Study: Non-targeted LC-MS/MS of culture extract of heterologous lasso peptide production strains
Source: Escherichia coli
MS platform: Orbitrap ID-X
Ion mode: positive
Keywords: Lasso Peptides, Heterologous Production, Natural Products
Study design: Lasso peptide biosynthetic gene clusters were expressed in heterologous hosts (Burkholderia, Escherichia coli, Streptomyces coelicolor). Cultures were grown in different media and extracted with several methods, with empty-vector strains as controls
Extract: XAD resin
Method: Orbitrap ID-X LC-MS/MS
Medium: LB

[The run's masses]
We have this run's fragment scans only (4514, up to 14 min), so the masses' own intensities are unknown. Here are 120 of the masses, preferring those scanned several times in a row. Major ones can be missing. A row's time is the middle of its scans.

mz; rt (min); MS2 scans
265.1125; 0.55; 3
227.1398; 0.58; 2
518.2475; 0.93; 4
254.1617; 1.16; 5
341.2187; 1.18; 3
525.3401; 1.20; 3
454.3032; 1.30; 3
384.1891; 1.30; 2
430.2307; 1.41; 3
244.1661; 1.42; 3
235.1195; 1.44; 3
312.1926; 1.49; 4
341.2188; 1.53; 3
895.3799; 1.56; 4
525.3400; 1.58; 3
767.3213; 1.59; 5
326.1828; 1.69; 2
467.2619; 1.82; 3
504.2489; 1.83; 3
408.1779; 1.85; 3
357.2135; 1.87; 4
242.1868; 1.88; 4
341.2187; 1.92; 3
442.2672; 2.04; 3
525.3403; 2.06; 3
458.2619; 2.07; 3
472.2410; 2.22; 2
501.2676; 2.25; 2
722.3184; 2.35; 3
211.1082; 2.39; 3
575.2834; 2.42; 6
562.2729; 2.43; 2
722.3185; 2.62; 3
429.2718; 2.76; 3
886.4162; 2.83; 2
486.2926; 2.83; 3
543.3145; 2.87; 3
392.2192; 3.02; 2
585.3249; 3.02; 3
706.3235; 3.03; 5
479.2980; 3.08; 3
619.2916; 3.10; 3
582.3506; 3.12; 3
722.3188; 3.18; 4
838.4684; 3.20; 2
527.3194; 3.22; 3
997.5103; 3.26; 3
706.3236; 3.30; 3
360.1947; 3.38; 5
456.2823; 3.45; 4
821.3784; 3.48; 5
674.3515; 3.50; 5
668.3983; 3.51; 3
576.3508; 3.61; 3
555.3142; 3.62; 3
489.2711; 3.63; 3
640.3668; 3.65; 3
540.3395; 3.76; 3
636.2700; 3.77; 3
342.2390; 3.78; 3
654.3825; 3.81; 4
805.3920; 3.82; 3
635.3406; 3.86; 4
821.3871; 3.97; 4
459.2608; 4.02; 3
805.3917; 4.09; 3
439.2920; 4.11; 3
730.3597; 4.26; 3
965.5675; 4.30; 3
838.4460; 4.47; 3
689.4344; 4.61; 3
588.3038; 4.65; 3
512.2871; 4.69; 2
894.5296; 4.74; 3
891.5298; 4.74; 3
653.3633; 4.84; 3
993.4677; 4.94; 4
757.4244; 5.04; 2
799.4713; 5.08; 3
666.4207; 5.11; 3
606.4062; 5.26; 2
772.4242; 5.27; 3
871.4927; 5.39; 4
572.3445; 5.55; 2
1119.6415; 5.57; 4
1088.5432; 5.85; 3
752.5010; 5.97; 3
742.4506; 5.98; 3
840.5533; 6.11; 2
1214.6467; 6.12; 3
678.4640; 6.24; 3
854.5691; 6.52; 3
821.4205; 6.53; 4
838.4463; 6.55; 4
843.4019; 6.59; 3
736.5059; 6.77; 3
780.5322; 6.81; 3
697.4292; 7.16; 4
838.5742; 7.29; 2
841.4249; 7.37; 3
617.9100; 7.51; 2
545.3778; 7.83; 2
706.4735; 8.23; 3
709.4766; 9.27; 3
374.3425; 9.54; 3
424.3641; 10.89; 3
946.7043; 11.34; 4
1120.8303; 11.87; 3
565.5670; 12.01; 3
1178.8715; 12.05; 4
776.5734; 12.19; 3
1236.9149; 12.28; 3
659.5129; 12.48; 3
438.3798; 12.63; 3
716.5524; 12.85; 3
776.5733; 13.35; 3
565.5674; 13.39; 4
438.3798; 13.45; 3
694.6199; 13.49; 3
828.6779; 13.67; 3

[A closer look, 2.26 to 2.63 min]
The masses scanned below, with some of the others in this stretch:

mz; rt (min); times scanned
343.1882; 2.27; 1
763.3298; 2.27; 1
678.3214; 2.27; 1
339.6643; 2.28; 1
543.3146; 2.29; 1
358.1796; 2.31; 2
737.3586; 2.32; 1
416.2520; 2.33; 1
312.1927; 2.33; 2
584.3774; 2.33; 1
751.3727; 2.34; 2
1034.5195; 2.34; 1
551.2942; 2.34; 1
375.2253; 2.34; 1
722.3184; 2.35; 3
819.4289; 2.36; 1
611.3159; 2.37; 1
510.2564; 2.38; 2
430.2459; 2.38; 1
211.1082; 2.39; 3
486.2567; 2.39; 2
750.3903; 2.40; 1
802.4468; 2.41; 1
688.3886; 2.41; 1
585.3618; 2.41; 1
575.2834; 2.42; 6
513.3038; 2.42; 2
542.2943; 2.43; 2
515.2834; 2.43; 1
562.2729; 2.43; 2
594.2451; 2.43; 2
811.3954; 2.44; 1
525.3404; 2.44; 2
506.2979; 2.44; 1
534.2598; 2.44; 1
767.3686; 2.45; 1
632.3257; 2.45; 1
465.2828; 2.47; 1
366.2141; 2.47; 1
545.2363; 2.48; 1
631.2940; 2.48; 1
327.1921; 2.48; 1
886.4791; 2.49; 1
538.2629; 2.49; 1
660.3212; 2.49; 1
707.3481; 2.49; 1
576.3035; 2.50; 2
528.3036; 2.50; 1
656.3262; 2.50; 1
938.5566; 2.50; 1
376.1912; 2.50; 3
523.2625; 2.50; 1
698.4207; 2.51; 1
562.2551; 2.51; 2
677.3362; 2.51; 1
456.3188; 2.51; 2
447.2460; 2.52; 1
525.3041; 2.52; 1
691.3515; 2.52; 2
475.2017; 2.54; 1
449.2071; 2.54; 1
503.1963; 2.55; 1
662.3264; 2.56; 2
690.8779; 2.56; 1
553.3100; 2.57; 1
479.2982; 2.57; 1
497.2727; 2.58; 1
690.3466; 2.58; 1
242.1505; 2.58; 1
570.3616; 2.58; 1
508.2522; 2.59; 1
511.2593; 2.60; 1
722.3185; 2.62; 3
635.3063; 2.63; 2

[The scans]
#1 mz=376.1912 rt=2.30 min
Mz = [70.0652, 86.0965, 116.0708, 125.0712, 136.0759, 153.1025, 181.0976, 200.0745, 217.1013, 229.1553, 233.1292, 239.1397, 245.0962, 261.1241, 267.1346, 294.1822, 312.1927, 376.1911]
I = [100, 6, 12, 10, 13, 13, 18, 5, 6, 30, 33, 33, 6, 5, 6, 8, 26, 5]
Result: Ion C16H30N3O5S+, likely [M+H]+ of C16H29N3O5S; structure open. Confidence 0.94.
Annotated peaks:
- m/z 70.0652 C4H8N+
- m/z 86.0965 C5H12N+
- m/z 116.0708 C5H10NO2+
- m/z 125.0712 C6H9N2O+
- m/z 136.0759 C8H10NO+
- m/z 153.1025 C8H13N2O+
- m/z 181.0976 C9H13N2O2+
- m/z 200.0745 C9H14NO2S+
- m/z 217.1013 C9H17N2O2S+
- m/z 229.1553 C11H21N2O3+
- m/z 233.1292 C13H17N2O2+
- m/z 239.1397 C12H19N2O3+
- m/z 245.0962 C10H17N2O3S+
- m/z 261.1241 C14H17N2O3+
- m/z 267.1346 C13H19N2O4+
- m/z 294.1822 C15H24N3O3+
- m/z 312.1927 C15H26N3O4+
- m/z 376.1911 precursor
Candidates for C16H29N3O5S [M+H]+, with the chance of each:
- CCC(C)C(NC(=O)C1CCCN1C(=O)C(N)CCS(C)=O)C(=O)O (in silico): 12%
- CC(C)CC(NC(=O)C1CCCN1C(=O)C(N)CCS(C)=O)C(=O)O (in silico): 6%
- not listed: 82%

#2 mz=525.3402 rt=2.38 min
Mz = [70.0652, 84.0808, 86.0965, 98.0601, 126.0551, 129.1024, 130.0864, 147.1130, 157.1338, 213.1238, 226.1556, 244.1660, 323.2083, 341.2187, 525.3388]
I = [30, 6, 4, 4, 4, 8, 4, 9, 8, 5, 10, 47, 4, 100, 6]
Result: Ion C25H45N6O6+, likely [M+H]+ of C25H44N6O6; structure open. Confidence 0.98. Likely class: Polypeptides.
Annotated peaks:
- m/z 70.0652 C4H8N+
- m/z 84.0808 C5H10N+
- m/z 86.0965 C5H12N+
- m/z 98.0601 C5H8NO+
- m/z 129.1024 C6H13N2O+
- m/z 147.1130 C6H15N2O2+
- m/z 157.1338 C8H17N2O+
- m/z 213.1238 C10H17N2O3+
- m/z 226.1556 C11H20N3O2+
- m/z 244.1660 C11H22N3O3+
- m/z 323.2083 C16H27N4O3+
- m/z 341.2187 C16H29N4O4+
- m/z 525.3388 precursor
Candidates for C25H44N6O6 [M+H]+, with the chance of each:
- CCC(C)C(NC(=O)C(C)N)C(=O)N1CCCC1C(=O)N1CCCC1C(=O)NC(CCCCN)C(=O)O (in silico): 15%
- CC(C)CC(NC(=O)C(C)N)C(=O)N1CCCC1C(=O)N1CCCC1C(=O)NC(CCCCN)C(=O)O (in silico): 9%
- not listed: 76%

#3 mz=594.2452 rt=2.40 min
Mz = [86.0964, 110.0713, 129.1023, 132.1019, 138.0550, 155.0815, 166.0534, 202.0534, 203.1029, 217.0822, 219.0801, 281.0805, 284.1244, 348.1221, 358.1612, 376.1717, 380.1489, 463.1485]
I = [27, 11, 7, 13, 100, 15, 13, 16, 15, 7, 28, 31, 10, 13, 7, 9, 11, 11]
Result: Ion C23H40N5O11S+, likely [M+H]+ of C23H39N5O11S; structure open. Confidence 0.91.
Annotated peaks:
- m/z 86.0964 C5H12N+
- m/z 110.0713 C5H8N3+
- m/z 129.1023 C6H13N2O+
- m/z 132.1019 C6H14NO2+
- m/z 138.0550 C7H8NO2+
- m/z 155.0815 C7H11N2O2+
- m/z 166.0534 C5H12NO3S+
- m/z 202.0534 C8H12NO3S+
- m/z 203.1029 C8H15N2O4+
- m/z 217.0822 C8H13N2O5+
- m/z 284.1244 C12H18N3O5+
- m/z 348.1221 C13H22N3O6S+
- m/z 358.1612 C15H24N3O7+
- m/z 376.1717 C15H26N3O8+
- m/z 463.1485 C17H27N4O9S+

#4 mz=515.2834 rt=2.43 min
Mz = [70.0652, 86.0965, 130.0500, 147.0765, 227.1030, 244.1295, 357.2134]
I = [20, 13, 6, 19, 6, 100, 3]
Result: Tentatively CC(C)CC(N)C(=O)NC(CO)C(=O)N1CCCC1C(=O)NC(C)C(=O)NC(CCC(N)=O)C(=O)O or a related isomer (C22H38N6O8, [M+H]+). Confidence 0.50. Likely class: Polypeptides.
Annotated peaks:
- m/z 70.0652 C4H8N+
- m/z 86.0965 C5H12N+
- m/z 130.0500 C5H8NO3+
- m/z 147.0765 C5H11N2O3+
- m/z 227.1030 C10H15N2O4+
- m/z 244.1295 C10H18N3O4+

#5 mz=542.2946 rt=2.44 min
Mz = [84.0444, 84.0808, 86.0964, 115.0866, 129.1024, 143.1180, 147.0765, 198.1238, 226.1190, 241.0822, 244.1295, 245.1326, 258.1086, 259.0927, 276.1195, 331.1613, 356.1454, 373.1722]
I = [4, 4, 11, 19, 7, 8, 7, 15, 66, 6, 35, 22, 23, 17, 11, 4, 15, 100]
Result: Tentative composition C23H40N7O8+. Confidence 0.78.
Annotated peaks:
- m/z 84.0808 C5H10N+
- m/z 86.0964 C5H12N+
- m/z 115.0866 C5H11N2O+
- m/z 129.1024 C6H13N2O+
- m/z 143.1180 C7H15N2O+
- m/z 147.0765 C5H11N2O3+
- m/z 198.1238 C9H16N3O2+
- m/z 226.1190 C10H16N3O3+
- m/z 241.0822 C10H13N2O5+
- m/z 244.1295 C10H18N3O4+
- m/z 258.1086 C10H16N3O5+
- m/z 259.0927 C10H15N2O6+
- m/z 356.1454 C15H22N3O7+
- m/z 373.1722 C15H25N4O7+

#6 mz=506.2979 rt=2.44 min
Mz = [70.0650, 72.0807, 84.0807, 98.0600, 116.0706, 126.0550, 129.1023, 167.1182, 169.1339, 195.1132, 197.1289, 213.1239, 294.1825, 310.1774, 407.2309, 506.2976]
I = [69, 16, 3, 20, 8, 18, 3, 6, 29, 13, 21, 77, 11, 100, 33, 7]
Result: Ion C25H40N5O6+, likely [M+H]+ of C25H39N5O6; structure open. Confidence 1.00. Likely class: Polypeptides.
Annotated peaks:
- m/z 70.0650 C4H8N+
- m/z 72.0807 C4H10N+
- m/z 98.0600 C5H8NO+
- m/z 116.0706 C5H10NO2+
- m/z 126.0550 C6H8NO2+
- m/z 167.1182 C9H15N2O+
- m/z 169.1339 C9H17N2O+
- m/z 195.1132 C10H15N2O2+
- m/z 197.1289 C10H17N2O2+
- m/z 213.1239 C10H17N2O3+
- m/z 506.2976 precursor
Candidates for C25H39N5O6 [M+H]+, with the chance of each:
- CC(C)C(N)C(=O)N1CCCC1C(=O)N1CCCC1C(=O)N1CCCC1C(=O)N1CCCC1C(=O)O (in silico): 20%
- CC(C)C(NC(=O)C1CCCN1)C(=O)N1CCCC1C(=O)N1CCCC1C(=O)N1CCCC1C(=O)O (in silico): 3%
- not listed: 77%

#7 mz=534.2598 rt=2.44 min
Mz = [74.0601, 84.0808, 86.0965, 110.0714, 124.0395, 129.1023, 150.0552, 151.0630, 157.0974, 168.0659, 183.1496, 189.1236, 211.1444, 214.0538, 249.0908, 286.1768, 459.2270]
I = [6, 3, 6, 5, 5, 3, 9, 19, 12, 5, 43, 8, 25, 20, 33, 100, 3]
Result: Small ions: 168.0659 C8H10NO3+, 157.0974 C7H13N2O2+, 86.0965 C5H12N+, 74.0601 C3H8NO+. No formula scored well. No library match.

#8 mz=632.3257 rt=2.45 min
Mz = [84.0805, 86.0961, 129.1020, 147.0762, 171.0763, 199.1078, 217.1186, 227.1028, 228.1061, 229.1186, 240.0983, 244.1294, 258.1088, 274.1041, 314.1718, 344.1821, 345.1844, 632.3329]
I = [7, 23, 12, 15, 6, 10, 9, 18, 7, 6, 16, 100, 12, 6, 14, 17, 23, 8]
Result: Tentative composition C26H46N7O11+. This ion alone may not settle the call. Confidence 0.60.
Annotated peaks:
- m/z 84.0805 C5H10N+
- m/z 86.0961 C5H12N+
- m/z 129.1020 C6H13N2O+
- m/z 147.0762 C5H11N2O3+
- m/z 171.0763 C7H11N2O3+
- m/z 199.1078 C9H15N2O3+
- m/z 217.1186 C9H17N2O4+
- m/z 227.1028 C10H15N2O4+
- m/z 229.1186 C10H17N2O4+
- m/z 244.1294 C10H18N3O4+
- m/z 632.3329 precursor

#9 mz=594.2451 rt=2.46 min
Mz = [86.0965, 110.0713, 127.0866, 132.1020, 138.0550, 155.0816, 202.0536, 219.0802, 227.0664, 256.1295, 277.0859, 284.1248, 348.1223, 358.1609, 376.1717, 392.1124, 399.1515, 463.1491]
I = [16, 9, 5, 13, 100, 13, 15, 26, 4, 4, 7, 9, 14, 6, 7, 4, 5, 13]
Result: Ion C23H40N5O11S+, likely [M+H]+ of C23H39N5O11S; structure open. Confidence 0.95.
Annotated peaks:
- m/z 86.0965 C5H12N+
- m/z 110.0713 C5H8N3+
- m/z 127.0866 C6H11N2O+
- m/z 132.1020 C6H14NO2+
- m/z 138.0550 C7H8NO2+
- m/z 155.0816 C7H11N2O2+
- m/z 202.0536 C8H12NO3S+
- m/z 227.0664 C9H11N2O5+
- m/z 256.1295 C11H18N3O4+
- m/z 284.1248 C12H18N3O5+
- m/z 348.1223 C13H22N3O6S+
- m/z 358.1609 C15H24N3O7+
- m/z 376.1717 C15H26N3O8+
- m/z 392.1124 C14H22N3O8S+
- m/z 399.1515 C16H23N4O8+
- m/z 463.1491 C17H27N4O9S+

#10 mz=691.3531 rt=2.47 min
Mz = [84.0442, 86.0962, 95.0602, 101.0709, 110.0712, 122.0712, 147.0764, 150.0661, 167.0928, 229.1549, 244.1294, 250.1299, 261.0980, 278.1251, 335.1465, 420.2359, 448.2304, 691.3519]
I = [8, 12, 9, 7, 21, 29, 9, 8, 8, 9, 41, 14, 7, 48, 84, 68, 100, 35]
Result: Ion C30H47N10O9+, likely [M+H]+ of C30H46N10O9; structure open. Confidence 0.90. Likely class: Polypeptides.
Annotated peaks:
- m/z 84.0442 C4H6NO+
- m/z 86.0962 C5H12N+
- m/z 95.0602 C5H7N2+
- m/z 101.0709 C4H9N2O+
- m/z 110.0712 C5H8N3+
- m/z 122.0712 C6H8N3+
- m/z 147.0764 C5H11N2O3+
- m/z 150.0661 C7H8N3O+
- m/z 167.0928 C7H11N4O+
- m/z 229.1549 C11H21N2O3+
- m/z 244.1294 C10H18N3O4+
- m/z 250.1299 C11H16N5O2+
- m/z 278.1251 C12H16N5O3+
- m/z 691.3519 precursor

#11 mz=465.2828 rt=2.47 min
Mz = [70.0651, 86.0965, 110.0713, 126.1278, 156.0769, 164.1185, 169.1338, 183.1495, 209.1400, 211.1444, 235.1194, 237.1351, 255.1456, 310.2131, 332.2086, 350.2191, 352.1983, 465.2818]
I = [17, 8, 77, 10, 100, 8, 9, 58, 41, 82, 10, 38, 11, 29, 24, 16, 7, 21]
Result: Ion C22H37N6O5+, likely [M+H]+ of C22H36N6O5; structure open. Confidence 0.94. Likely class: Polypeptides.
Annotated peaks:
- m/z 70.0651 C4H8N+
- m/z 86.0965 C5H12N+
- m/z 110.0713 C5H8N3+
- m/z 126.1278 C8H16N+
- m/z 156.0769 C6H10N3O2+
- m/z 164.1185 C9H14N3+
- m/z 169.1338 C9H17N2O+
- m/z 183.1495 C10H19N2O+
- m/z 209.1400 C10H17N4O+
- m/z 211.1444 C11H19N2O2+
- m/z 235.1194 C11H15N4O2+
- m/z 237.1351 C11H17N4O2+
- m/z 255.1456 C11H19N4O3+
- m/z 310.2131 C16H28N3O3+
- m/z 332.2086 C17H26N5O2+
- m/z 350.2191 C17H28N5O3+
- m/z 352.1983 C16H26N5O4+
- m/z 465.2818 precursor
Candidates for C22H36N6O5 [M+H]+, with the chance of each:
- CCC(C)C(NC(=O)C1CCCN1)C(=O)NC(C(=O)NC(Cc1cnc[nH]1)C(=O)O)C(C)C (in silico): 18%
- CC(C)CC(NC(=O)C1CCCN1)C(=O)NC(C(=O)NC(Cc1cnc[nH]1)C(=O)O)C(C)C (in silico): 5%
- not listed: 77%

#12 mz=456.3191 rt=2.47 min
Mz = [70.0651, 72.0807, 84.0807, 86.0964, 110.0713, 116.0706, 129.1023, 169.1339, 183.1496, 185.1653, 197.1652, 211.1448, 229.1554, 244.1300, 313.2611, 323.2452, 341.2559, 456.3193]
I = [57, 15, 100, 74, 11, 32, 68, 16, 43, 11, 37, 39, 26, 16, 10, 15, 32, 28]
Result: Ion C22H42N5O5+, likely [M+H]+ of C22H41N5O5; structure open. Confidence 0.96.
Annotated peaks:
- m/z 70.0651 C4H8N+
- m/z 72.0807 C4H10N+
- m/z 84.0807 C5H10N+
- m/z 86.0964 C5H12N+
- m/z 110.0713 C5H8N3+
- m/z 116.0706 C5H10NO2+
- m/z 129.1023 C6H13N2O+
- m/z 169.1339 C9H17N2O+
- m/z 183.1496 C10H19N2O+
- m/z 185.1653 C10H21N2O+
- m/z 197.1652 C11H21N2O+
- m/z 211.1448 C11H19N2O2+
- m/z 229.1554 C11H21N2O3+
- m/z 244.1300 C10H18N3O4+
- m/z 313.2611 C16H33N4O2+
- m/z 323.2452 C17H31N4O2+
- m/z 341.2559 C17H33N4O3+
- m/z 456.3193 precursor
Candidates for C22H41N5O5 [M+H]+, with the chance of each:
- CC(C)CC(NC(=O)C(NC(=O)C(N)CCCCN)C(C)C)C(=O)N1CCCC1C(=O)O (in silico): 7%
- CCC(C)C(NC(=O)C(NC(=O)C(N)CCCCN)C(C)C)C(=O)N1CCCC1C(=O)O (in silico): 6%
- not listed: 87%

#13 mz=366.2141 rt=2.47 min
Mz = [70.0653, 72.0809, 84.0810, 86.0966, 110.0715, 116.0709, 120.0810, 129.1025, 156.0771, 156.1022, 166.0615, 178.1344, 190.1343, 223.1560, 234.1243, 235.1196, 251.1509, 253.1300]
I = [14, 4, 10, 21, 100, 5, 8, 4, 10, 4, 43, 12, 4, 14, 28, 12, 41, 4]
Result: Tentatively CC(C)CC(N)C(=O)NC(Cc1cnc[nH]1)C(=O)N1CCCC1C(=O)O or a related isomer (C17H27N5O4, [M+H]+). Confidence 0.52.
Annotated peaks:
- m/z 70.0653 C4H8N+
- m/z 84.0810 C5H10N+
- m/z 86.0966 C5H12N+
- m/z 110.0715 C5H8N3+
- m/z 116.0709 C5H10NO2+
- m/z 120.0810 C8H10N+
- m/z 156.0771 C6H10N3O2+
- m/z 166.0615 C7H8N3O2+
- m/z 178.1344 C10H16N3+
- m/z 223.1560 C11H19N4O+
- m/z 234.1243 C12H16N3O2+
- m/z 235.1196 C11H15N4O2+
- m/z 251.1509 C12H19N4O2+
- m/z 253.1300 C11H17N4O3+
Candidates for C17H27N5O4 [M+H]+, with the chance of each:
- CC(C)CC(N)C(=O)NC(Cc1cnc[nH]1)C(=O)N1CCCC1C(=O)O: 22%
- CCC(C)C(N)C(=O)NC(Cc1cnc[nH]1)C(=O)N1CCCC1C(=O)O: 17%
- not listed: 61%

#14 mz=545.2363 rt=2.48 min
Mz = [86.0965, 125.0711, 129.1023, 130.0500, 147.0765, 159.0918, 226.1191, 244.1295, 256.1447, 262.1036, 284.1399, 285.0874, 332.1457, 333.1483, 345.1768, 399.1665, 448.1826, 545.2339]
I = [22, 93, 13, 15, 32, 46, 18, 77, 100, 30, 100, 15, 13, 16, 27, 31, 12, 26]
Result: Ion C25H33N6O8+, likely [M+H]+ of C25H32N6O8; structure open. Confidence 0.94. Likely class: Polypeptides.
Annotated peaks:
- m/z 86.0965 C5H12N+
- m/z 125.0711 C6H9N2O+
- m/z 129.1023 C6H13N2O+
- m/z 130.0500 C5H8NO3+
- m/z 147.0765 C5H11N2O3+
- m/z 159.0918 C10H11N2+
- m/z 226.1191 C10H16N3O3+
- m/z 244.1295 C10H18N3O4+
- m/z 256.1447 C15H18N3O+
- m/z 262.1036 C9H16N3O6+
- m/z 284.1399 C16H18N3O2+
- m/z 332.1457 C13H22N3O7+
- m/z 345.1768 C14H25N4O6+
- m/z 399.1665 C20H23N4O5+
- m/z 448.1826 C20H26N5O7+
- m/z 545.2339 precursor
Candidates for C25H32N6O8 [M+H]+, with the chance of each:
- NC(=O)CCC(NC(=O)C(CC(=O)O)NC(=O)C(Cc1c[nH]c2ccccc12)NC(=O)C1CCCN1)C(=O)O (in silico): 21%
- not listed: 79%

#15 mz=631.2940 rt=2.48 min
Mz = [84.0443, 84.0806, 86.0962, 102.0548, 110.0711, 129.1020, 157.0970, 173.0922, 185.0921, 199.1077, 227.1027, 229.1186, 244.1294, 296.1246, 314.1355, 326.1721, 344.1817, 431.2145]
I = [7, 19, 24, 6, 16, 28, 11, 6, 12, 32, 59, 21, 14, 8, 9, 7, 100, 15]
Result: Ion C26H43N6O12+, likely [M+H]+ of C26H42N6O12; structure open. Confidence 0.90. Likely class: Polypeptides.
Annotated peaks:
- m/z 84.0443 C4H6NO+
- m/z 84.0806 C5H10N+
- m/z 86.0962 C5H12N+
- m/z 102.0548 C4H8NO2+
- m/z 110.0711 C5H8N3+
- m/z 129.1020 C6H13N2O+
- m/z 157.0970 C7H13N2O2+
- m/z 173.0922 C7H13N2O3+
- m/z 185.0921 C8H13N2O3+
- m/z 199.1077 C9H15N2O3+
- m/z 227.1027 C10H15N2O4+
- m/z 229.1186 C10H17N2O4+
- m/z 244.1294 C10H18N3O4+
- m/z 296.1246 C13H18N3O5+
- m/z 314.1355 C13H20N3O6+
- m/z 326.1721 C15H24N3O5+
- m/z 344.1817 C15H26N3O6+

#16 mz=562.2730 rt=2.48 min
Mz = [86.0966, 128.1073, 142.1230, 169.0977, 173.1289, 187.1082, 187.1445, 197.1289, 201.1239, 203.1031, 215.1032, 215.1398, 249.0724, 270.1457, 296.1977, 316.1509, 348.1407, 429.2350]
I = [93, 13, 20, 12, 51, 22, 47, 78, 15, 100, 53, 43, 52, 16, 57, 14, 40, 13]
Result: Ion C23H40N5O11+, likely [M+H]+ of C23H39N5O11; structure open. Confidence 0.97. Likely class: Carboxylic acids and derivatives.
Annotated peaks:
- m/z 86.0966 C5H12N+
- m/z 128.1073 C7H14NO+
- m/z 142.1230 C8H16NO+
- m/z 169.0977 C8H13N2O2+
- m/z 173.1289 C8H17N2O2+
- m/z 187.1082 C8H15N2O3+
- m/z 187.1445 C9H19N2O2+
- m/z 197.1289 C10H17N2O2+
- m/z 201.1239 C9H17N2O3+
- m/z 203.1031 C8H15N2O4+
- m/z 215.1032 C9H15N2O4+
- m/z 215.1398 C10H19N2O3+
- m/z 249.0724 C8H13N2O7+
- m/z 270.1457 C12H20N3O4+
- m/z 296.1977 C15H26N3O3+
- m/z 316.1509 C13H22N3O6+
- m/z 348.1407 C13H22N3O8+

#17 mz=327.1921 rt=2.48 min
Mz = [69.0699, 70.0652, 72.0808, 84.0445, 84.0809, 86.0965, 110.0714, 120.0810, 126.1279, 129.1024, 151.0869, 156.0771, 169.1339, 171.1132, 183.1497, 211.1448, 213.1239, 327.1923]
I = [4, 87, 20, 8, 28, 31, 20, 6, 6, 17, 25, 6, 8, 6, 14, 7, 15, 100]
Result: Tentative composition C16H27N2O5+. Confidence 0.60.
Annotated peaks:
- m/z 69.0699 C5H9+
- m/z 70.0652 C4H8N+
- m/z 72.0808 C4H10N+
- m/z 84.0445 C4H6NO+
- m/z 84.0809 C5H10N+
- m/z 86.0965 C5H12N+
- m/z 120.0810 C8H10N+
- m/z 126.1279 C8H16N+
- m/z 129.1024 C6H13N2O+
- m/z 151.0869 C8H11N2O+
- m/z 169.1339 C9H17N2O+
- m/z 171.1132 C8H15N2O2+
- m/z 183.1497 C10H19N2O+
- m/z 211.1448 C11H19N2O2+
- m/z 213.1239 C10H17N2O3+
- m/z 327.1923 precursor

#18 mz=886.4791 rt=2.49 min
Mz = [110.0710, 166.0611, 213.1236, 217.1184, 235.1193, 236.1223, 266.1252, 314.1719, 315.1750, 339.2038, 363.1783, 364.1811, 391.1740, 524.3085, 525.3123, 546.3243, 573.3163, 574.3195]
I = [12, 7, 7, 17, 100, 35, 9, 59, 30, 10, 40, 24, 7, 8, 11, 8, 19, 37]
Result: Ion C41H64N11O11+, likely [M+H]+ of C41H63N11O11; structure open. Confidence 0.82. Likely class: Polypeptides.
Annotated peaks:
- m/z 110.0710 C5H8N3+
- m/z 166.0611 C7H8N3O2+
- m/z 213.1236 C10H17N2O3+
- m/z 217.1184 C9H17N2O4+
- m/z 235.1193 C11H15N4O2+
- m/z 266.1252 C11H16N5O3+
- m/z 364.1811 C25H22N3+

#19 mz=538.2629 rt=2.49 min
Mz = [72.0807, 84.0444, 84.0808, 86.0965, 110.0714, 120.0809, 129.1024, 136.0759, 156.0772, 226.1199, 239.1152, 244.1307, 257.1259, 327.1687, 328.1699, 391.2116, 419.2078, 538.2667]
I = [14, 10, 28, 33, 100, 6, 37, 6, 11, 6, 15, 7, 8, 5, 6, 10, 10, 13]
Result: Ion C23H36N7O8+, likely [M+H]+ of C23H35N7O8; structure open. Confidence 0.84.
Annotated peaks:
- m/z 72.0807 C4H10N+
- m/z 84.0444 C4H6NO+
- m/z 84.0808 C5H10N+
- m/z 86.0965 C5H12N+
- m/z 110.0714 C5H8N3+
- m/z 120.0809 C8H10N+
- m/z 129.1024 C6H13N2O+
- m/z 136.0759 C8H10NO+
- m/z 156.0772 C6H10N3O2+
- m/z 239.1152 C12H17NO4+•
- m/z 244.1307 C11H14N7+
- m/z 538.2667 precursor

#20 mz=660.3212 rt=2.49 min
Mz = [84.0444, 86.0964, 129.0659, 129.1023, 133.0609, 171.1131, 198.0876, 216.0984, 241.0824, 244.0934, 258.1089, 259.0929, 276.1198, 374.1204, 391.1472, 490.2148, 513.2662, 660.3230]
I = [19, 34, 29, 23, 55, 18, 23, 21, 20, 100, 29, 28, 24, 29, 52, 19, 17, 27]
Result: Ion C27H46N7O12+, likely [M+H]+ of C27H45N7O12; structure open. Confidence 0.99. Likely class: Polypeptides.
Annotated peaks:
- m/z 84.0444 C4H6NO+
- m/z 86.0964 C5H12N+
- m/z 129.0659 C5H9N2O2+
- m/z 129.1023 C6H13N2O+
- m/z 133.0609 C4H9N2O3+
- m/z 171.1131 C8H15N2O2+
- m/z 198.0876 C8H12N3O3+
- m/z 216.0984 C8H14N3O4+
- m/z 374.1204 C14H20N3O9+
- m/z 391.1472 C14H23N4O9+
- m/z 490.2148 C19H32N5O10+
- m/z 660.3230 precursor

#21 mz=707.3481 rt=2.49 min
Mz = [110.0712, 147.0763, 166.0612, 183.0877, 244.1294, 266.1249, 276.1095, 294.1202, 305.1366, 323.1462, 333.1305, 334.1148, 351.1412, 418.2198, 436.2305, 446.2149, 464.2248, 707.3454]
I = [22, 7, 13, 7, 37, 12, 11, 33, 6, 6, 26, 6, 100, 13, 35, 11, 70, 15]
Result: Ranked ion formulas (unconfirmed): C39H44FN8O4+, score 0.76; C29H51N6O14+, score 0.22. If right, neutral C39H43FN8O4, [M+H]+. If C39H44FN8O4+: fragment formulas: 333.1305 C14H17N6O4+, 323.1462 C13H19N6O4+, 294.1202 C12H16N5O4+, 244.1294 C10H18N3O4+, 183.0877 C7H11N4O2+, 166.0612 C7H8N3O2+, 147.0763 C5H11N2O3+, 110.0712 C5H8N3+. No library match.

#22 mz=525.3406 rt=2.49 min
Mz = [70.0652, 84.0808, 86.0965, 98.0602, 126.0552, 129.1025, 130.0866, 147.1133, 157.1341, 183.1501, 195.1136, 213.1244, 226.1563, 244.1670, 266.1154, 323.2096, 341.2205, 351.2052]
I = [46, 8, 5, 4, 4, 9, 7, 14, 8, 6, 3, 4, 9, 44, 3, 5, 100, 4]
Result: Ion C25H45N6O6+, likely [M+H]+ of C25H44N6O6; structure open. Confidence 0.98. Likely class: Polypeptides.
Annotated peaks:
- m/z 70.0652 C4H8N+
- m/z 84.0808 C5H10N+
- m/z 86.0965 C5H12N+
- m/z 98.0602 C5H8NO+
- m/z 129.1025 C6H13N2O+
- m/z 130.0866 C6H12NO2+
- m/z 147.1133 C6H15N2O2+
- m/z 157.1341 C8H17N2O+
- m/z 183.1501 C10H19N2O+
- m/z 341.2205 C18H31NO5+•
Candidates for C25H44N6O6 [M+H]+, with the chance of each:
- CCC(C)C(NC(=O)C(C)N)C(=O)N1CCCC1C(=O)N1CCCC1C(=O)NC(CCCCN)C(=O)O (in silico): 15%
- CC(C)CC(NC(=O)C(C)N)C(=O)N1CCCC1C(=O)N1CCCC1C(=O)NC(CCCCN)C(=O)O (in silico): 9%
- not listed: 76%

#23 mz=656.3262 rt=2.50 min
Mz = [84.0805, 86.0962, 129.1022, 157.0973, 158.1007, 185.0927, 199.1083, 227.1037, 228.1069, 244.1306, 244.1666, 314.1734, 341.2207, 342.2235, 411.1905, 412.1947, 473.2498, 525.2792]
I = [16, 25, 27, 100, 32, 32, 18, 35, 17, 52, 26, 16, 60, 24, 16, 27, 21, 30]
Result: Tentative composition C28H46N7O11+. Confidence 0.59.
Annotated peaks:
- m/z 84.0805 C5H10N+
- m/z 86.0962 C5H12N+
- m/z 129.1022 C6H13N2O+
- m/z 157.0973 C7H13N2O2+
- m/z 185.0927 C8H13N2O3+
- m/z 199.1083 C9H15N2O3+
- m/z 244.1306 C11H14N7+
- m/z 244.1666 C11H22N3O3+
- m/z 314.1734 C15H20N7O+
- m/z 411.1905 C20H29NO8+•
Candidates for C28H45N7O11 [M+H]+, with the chance of each:
- CCC(C)C(NC(=O)C(CCC(=O)O)NC(=O)C1CCCN1C(=O)C1CCCN1C(=O)C(N)CO)C(=O)NC(CC(N)=O)C(=O)O: 19%
- not listed: 81%

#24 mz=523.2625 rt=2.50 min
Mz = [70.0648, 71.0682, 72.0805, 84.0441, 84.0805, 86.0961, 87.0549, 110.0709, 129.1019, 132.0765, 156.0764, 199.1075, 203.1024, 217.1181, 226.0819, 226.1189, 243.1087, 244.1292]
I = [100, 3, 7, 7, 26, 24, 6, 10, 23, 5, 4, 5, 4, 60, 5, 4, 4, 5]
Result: Small ions: 110.0709 C5H8N3+, 87.0549 C3H7N2O+, 86.0961 C5H12N+, 84.0805 C5H10N+, 84.0441 C4H6NO+, 72.0805 C4H10N+, 70.0648 C4H8N+. Ranked ion formulas (unconfirmed): C21H39N4O11+, score 0.14. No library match.

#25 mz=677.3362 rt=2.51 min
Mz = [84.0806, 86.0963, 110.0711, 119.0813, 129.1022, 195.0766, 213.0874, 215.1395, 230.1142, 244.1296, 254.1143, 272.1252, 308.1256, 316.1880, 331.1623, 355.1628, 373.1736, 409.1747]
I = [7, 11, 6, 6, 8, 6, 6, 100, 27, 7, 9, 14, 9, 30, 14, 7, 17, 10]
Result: Small ions: 129.1022 C6H13N2O+, 119.0813 C4H11N2O2+, 110.0711 C5H8N3+, 86.0963 C5H12N+, 84.0806 C5H10N+. No formula scored well. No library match.

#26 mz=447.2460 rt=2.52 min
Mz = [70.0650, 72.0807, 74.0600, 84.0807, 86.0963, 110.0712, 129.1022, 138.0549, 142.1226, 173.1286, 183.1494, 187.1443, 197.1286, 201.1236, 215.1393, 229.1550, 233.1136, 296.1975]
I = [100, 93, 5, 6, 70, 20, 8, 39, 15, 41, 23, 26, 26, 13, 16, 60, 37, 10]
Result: Ion C19H35N4O8+, likely [M+H]+ of C19H34N4O8; structure open. Confidence 0.98.
Annotated peaks:
- m/z 70.0650 C4H8N+
- m/z 72.0807 C4H10N+
- m/z 74.0600 C3H8NO+
- m/z 84.0807 C5H10N+
- m/z 86.0963 C5H12N+
- m/z 110.0712 C5H8N3+
- m/z 129.1022 C6H13N2O+
- m/z 138.0549 C7H8NO2+
- m/z 142.1226 C8H16NO+
- m/z 173.1286 C8H17N2O2+
- m/z 183.1494 C10H19N2O+
- m/z 187.1443 C9H19N2O2+
- m/z 197.1286 C10H17N2O2+
- m/z 201.1236 C9H17N2O3+
- m/z 215.1393 C10H19N2O3+
- m/z 229.1550 C11H21N2O3+
- m/z 233.1136 C9H17N2O5+
- m/z 296.1975 C15H26N3O3+

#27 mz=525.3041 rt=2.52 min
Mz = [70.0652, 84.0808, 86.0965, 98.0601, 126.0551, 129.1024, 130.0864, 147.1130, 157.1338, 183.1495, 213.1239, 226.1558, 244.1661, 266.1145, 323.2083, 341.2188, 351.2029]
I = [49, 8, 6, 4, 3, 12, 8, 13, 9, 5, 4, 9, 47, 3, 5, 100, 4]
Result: Tentatively NCCCCC(NC(=O)C(CO)NC(=O)C1CCCN1C(=O)C1CCCN1C(=O)C1CCCN1)C(=O)O or a related isomer (C24H40N6O7, [M+H]+). Confidence 0.50. Likely class: Polypeptides.
Annotated peaks:
- m/z 70.0652 C4H8N+
- m/z 84.0808 C5H10N+
- m/z 86.0965 C5H12N+
- m/z 129.1024 C6H13N2O+
- m/z 130.0864 C6H12NO2+
- m/z 147.1130 C6H15N2O2+
- m/z 157.1338 C8H17N2O+
- m/z 183.1495 C10H19N2O+
- m/z 213.1239 C10H17N2O3+
- m/z 226.1558 C11H20N3O2+
- m/z 244.1661 C11H22N3O3+
- m/z 323.2083 C16H27N4O3+
- m/z 341.2188 C16H29N4O4+
- m/z 351.2029 C17H27N4O4+

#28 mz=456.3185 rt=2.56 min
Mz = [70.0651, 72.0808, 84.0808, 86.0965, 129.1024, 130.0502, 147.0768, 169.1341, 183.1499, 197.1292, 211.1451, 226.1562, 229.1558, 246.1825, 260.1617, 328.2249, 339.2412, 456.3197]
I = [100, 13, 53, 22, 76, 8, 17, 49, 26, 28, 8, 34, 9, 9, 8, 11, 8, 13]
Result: Ion C22H42N5O5+, likely [M+H]+ of C22H41N5O5; structure open. Confidence 0.99.
Annotated peaks:
- m/z 70.0651 C4H8N+
- m/z 72.0808 C4H10N+
- m/z 84.0808 C5H10N+
- m/z 86.0965 C5H12N+
- m/z 129.1024 C6H13N2O+
- m/z 130.0502 C5H8NO3+
- m/z 147.0768 C5H11N2O3+
- m/z 169.1341 C9H17N2O+
- m/z 183.1499 C10H19N2O+
- m/z 197.1292 C10H17N2O2+
- m/z 211.1451 C11H19N2O2+
- m/z 229.1558 C11H21N2O3+
- m/z 456.3197 precursor

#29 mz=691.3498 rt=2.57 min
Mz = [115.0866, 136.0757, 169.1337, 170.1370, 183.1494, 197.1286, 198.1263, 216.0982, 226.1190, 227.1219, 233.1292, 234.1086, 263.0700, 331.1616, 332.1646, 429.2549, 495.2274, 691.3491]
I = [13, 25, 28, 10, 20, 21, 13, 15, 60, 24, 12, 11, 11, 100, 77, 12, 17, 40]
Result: Tentative composition C30H47N10O9+. A better scan would help confirm this. Confidence 0.71.
Annotated peaks:
- m/z 115.0866 C5H11N2O+
- m/z 136.0757 C8H10NO+
- m/z 169.1337 C9H17N2O+
- m/z 183.1494 C10H19N2O+
- m/z 197.1286 C10H17N2O2+
- m/z 216.0982 C8H14N3O4+
- m/z 226.1190 C10H16N3O3+
- m/z 233.1292 C13H17N2O2+
- m/z 234.1086 C8H16N3O5+
- m/z 495.2274 C15H31N10O9+
- m/z 691.3491 precursor

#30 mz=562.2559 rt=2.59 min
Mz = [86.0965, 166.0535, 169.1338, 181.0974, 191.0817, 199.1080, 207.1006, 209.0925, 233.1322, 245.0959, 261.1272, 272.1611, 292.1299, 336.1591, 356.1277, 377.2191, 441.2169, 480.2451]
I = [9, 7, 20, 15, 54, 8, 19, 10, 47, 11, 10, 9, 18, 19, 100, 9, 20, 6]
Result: Ion C23H40N5O9S+, likely [M+H]+ of C23H39N5O9S; structure open. Confidence 0.82. Likely class: Polypeptides.
Annotated peaks:
- m/z 86.0965 C5H12N+
- m/z 166.0535 C5H12NO3S+
- m/z 169.1338 C9H17N2O+
- m/z 181.0974 C9H13N2O2+
- m/z 191.0817 C10H11N2O2+
- m/z 199.1080 C9H15N2O3+
- m/z 207.1006 C10H13N3O2+•
- m/z 209.0925 C10H13N2O3+
- m/z 272.1611 C12H22N3O4+
- m/z 292.1299 C14H18N3O4+
- m/z 356.1277 C15H22N3O5S+
- m/z 377.2191 C19H29N4O4+
- m/z 480.2451 C22H34N5O7+

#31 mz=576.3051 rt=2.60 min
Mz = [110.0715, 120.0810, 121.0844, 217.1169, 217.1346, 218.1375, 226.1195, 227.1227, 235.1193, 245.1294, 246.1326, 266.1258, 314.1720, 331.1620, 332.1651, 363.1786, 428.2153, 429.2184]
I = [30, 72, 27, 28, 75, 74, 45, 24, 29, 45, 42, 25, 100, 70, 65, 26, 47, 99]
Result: Small ions: 120.0810 C8H10N+, 110.0715 C5H8N3+. No formula scored well. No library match.

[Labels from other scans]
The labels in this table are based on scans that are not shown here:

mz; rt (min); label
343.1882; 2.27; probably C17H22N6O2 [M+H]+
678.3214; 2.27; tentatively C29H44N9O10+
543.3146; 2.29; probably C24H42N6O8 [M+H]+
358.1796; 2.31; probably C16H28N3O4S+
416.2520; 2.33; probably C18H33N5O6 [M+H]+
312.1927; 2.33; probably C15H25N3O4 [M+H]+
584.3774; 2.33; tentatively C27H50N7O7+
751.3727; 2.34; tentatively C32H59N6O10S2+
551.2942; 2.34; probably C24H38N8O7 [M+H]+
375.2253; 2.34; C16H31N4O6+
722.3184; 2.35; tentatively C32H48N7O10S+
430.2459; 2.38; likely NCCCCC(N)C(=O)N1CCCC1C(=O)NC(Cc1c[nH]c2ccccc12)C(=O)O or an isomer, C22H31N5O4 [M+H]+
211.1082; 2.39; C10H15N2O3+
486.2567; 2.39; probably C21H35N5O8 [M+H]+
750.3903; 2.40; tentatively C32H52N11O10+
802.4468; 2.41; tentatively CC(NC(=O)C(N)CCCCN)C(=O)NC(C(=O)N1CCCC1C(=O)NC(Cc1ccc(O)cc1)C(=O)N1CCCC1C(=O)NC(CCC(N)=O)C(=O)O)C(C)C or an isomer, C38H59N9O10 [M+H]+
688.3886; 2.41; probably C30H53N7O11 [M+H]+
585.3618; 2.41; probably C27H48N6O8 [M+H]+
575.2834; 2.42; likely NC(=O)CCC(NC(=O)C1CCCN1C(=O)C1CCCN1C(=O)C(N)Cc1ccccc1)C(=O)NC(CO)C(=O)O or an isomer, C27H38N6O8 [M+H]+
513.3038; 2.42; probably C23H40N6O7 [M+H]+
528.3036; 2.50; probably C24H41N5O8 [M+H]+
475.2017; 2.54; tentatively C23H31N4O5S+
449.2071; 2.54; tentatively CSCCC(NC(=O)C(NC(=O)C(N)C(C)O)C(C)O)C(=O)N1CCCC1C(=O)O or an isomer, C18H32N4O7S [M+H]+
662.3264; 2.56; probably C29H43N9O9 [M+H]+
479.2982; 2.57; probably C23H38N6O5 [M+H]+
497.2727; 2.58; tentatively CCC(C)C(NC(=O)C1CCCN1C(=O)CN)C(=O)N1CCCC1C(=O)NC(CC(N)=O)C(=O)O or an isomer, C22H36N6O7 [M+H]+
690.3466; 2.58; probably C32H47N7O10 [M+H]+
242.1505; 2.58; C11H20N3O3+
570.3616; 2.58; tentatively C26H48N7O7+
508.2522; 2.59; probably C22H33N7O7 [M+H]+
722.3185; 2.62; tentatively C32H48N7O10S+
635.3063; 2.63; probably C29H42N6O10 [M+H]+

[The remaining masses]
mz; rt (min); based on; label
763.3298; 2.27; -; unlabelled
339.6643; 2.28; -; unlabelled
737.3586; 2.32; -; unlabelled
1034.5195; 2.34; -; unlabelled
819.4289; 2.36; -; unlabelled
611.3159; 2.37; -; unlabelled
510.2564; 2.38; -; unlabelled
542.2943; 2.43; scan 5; tentatively C23H40N7O8+
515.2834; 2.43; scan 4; tentatively CC(C)CC(N)C(=O)NC(CO)C(=O)N1CCCC1C(=O)NC(C)C(=O)NC(CCC(N)=O)C(=O)O or an isomer, C22H38N6O8 [M+H]+
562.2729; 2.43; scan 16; probably C23H39N5O11 [M+H]+
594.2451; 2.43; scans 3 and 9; probably C23H39N5O11S [M+H]+
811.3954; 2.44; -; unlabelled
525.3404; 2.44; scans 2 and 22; probably C25H44N6O6 [M+H]+
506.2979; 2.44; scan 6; probably C25H39N5O6 [M+H]+
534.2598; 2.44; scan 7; unlabelled
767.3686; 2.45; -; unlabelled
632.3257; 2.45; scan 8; tentatively C26H46N7O11+
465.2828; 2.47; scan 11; probably C22H36N6O5 [M+H]+
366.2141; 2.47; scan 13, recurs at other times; tentatively CC(C)CC(N)C(=O)NC(Cc1cnc[nH]1)C(=O)N1CCCC1C(=O)O or an isomer, C17H27N5O4 [M+H]+ (perhaps background, or a peak's tail)
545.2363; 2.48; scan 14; probably C25H32N6O8 [M+H]+
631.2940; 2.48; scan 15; probably C26H42N6O12 [M+H]+
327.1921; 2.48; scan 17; tentatively C16H27N2O5+
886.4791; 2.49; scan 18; probably C41H63N11O11 [M+H]+
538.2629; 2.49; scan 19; probably C23H35N7O8 [M+H]+
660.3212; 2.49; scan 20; probably C27H45N7O12 [M+H]+
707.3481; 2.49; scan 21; unlabelled
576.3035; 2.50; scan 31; unlabelled
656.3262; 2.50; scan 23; tentatively C28H46N7O11+
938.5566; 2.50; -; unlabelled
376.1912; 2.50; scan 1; probably C16H29N3O5S [M+H]+
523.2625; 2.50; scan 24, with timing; probably [M+2Na-H]+ of the molecule that gives 479.2982 (C23H38N6O5)
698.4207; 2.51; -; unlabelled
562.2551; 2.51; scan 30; probably C23H39N5O9S [M+H]+
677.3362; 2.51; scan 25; unlabelled
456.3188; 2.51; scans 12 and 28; probably C22H41N5O5 [M+H]+
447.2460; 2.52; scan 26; probably C19H34N4O8 [M+H]+
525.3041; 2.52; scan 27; tentatively NCCCCC(NC(=O)C(CO)NC(=O)C1CCCN1C(=O)C1CCCN1C(=O)C1CCCN1)C(=O)O or an isomer, C24H40N6O7 [M+H]+
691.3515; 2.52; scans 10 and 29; probably C30H46N10O9 [M+H]+
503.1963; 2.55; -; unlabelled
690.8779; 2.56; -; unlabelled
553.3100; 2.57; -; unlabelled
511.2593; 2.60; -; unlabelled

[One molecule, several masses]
- At 2.57 min, 2 masses probably come from one molecule, C23H38N6O5: 479.2982 [M+H]+ and 523.2625 [M+2Na-H]+.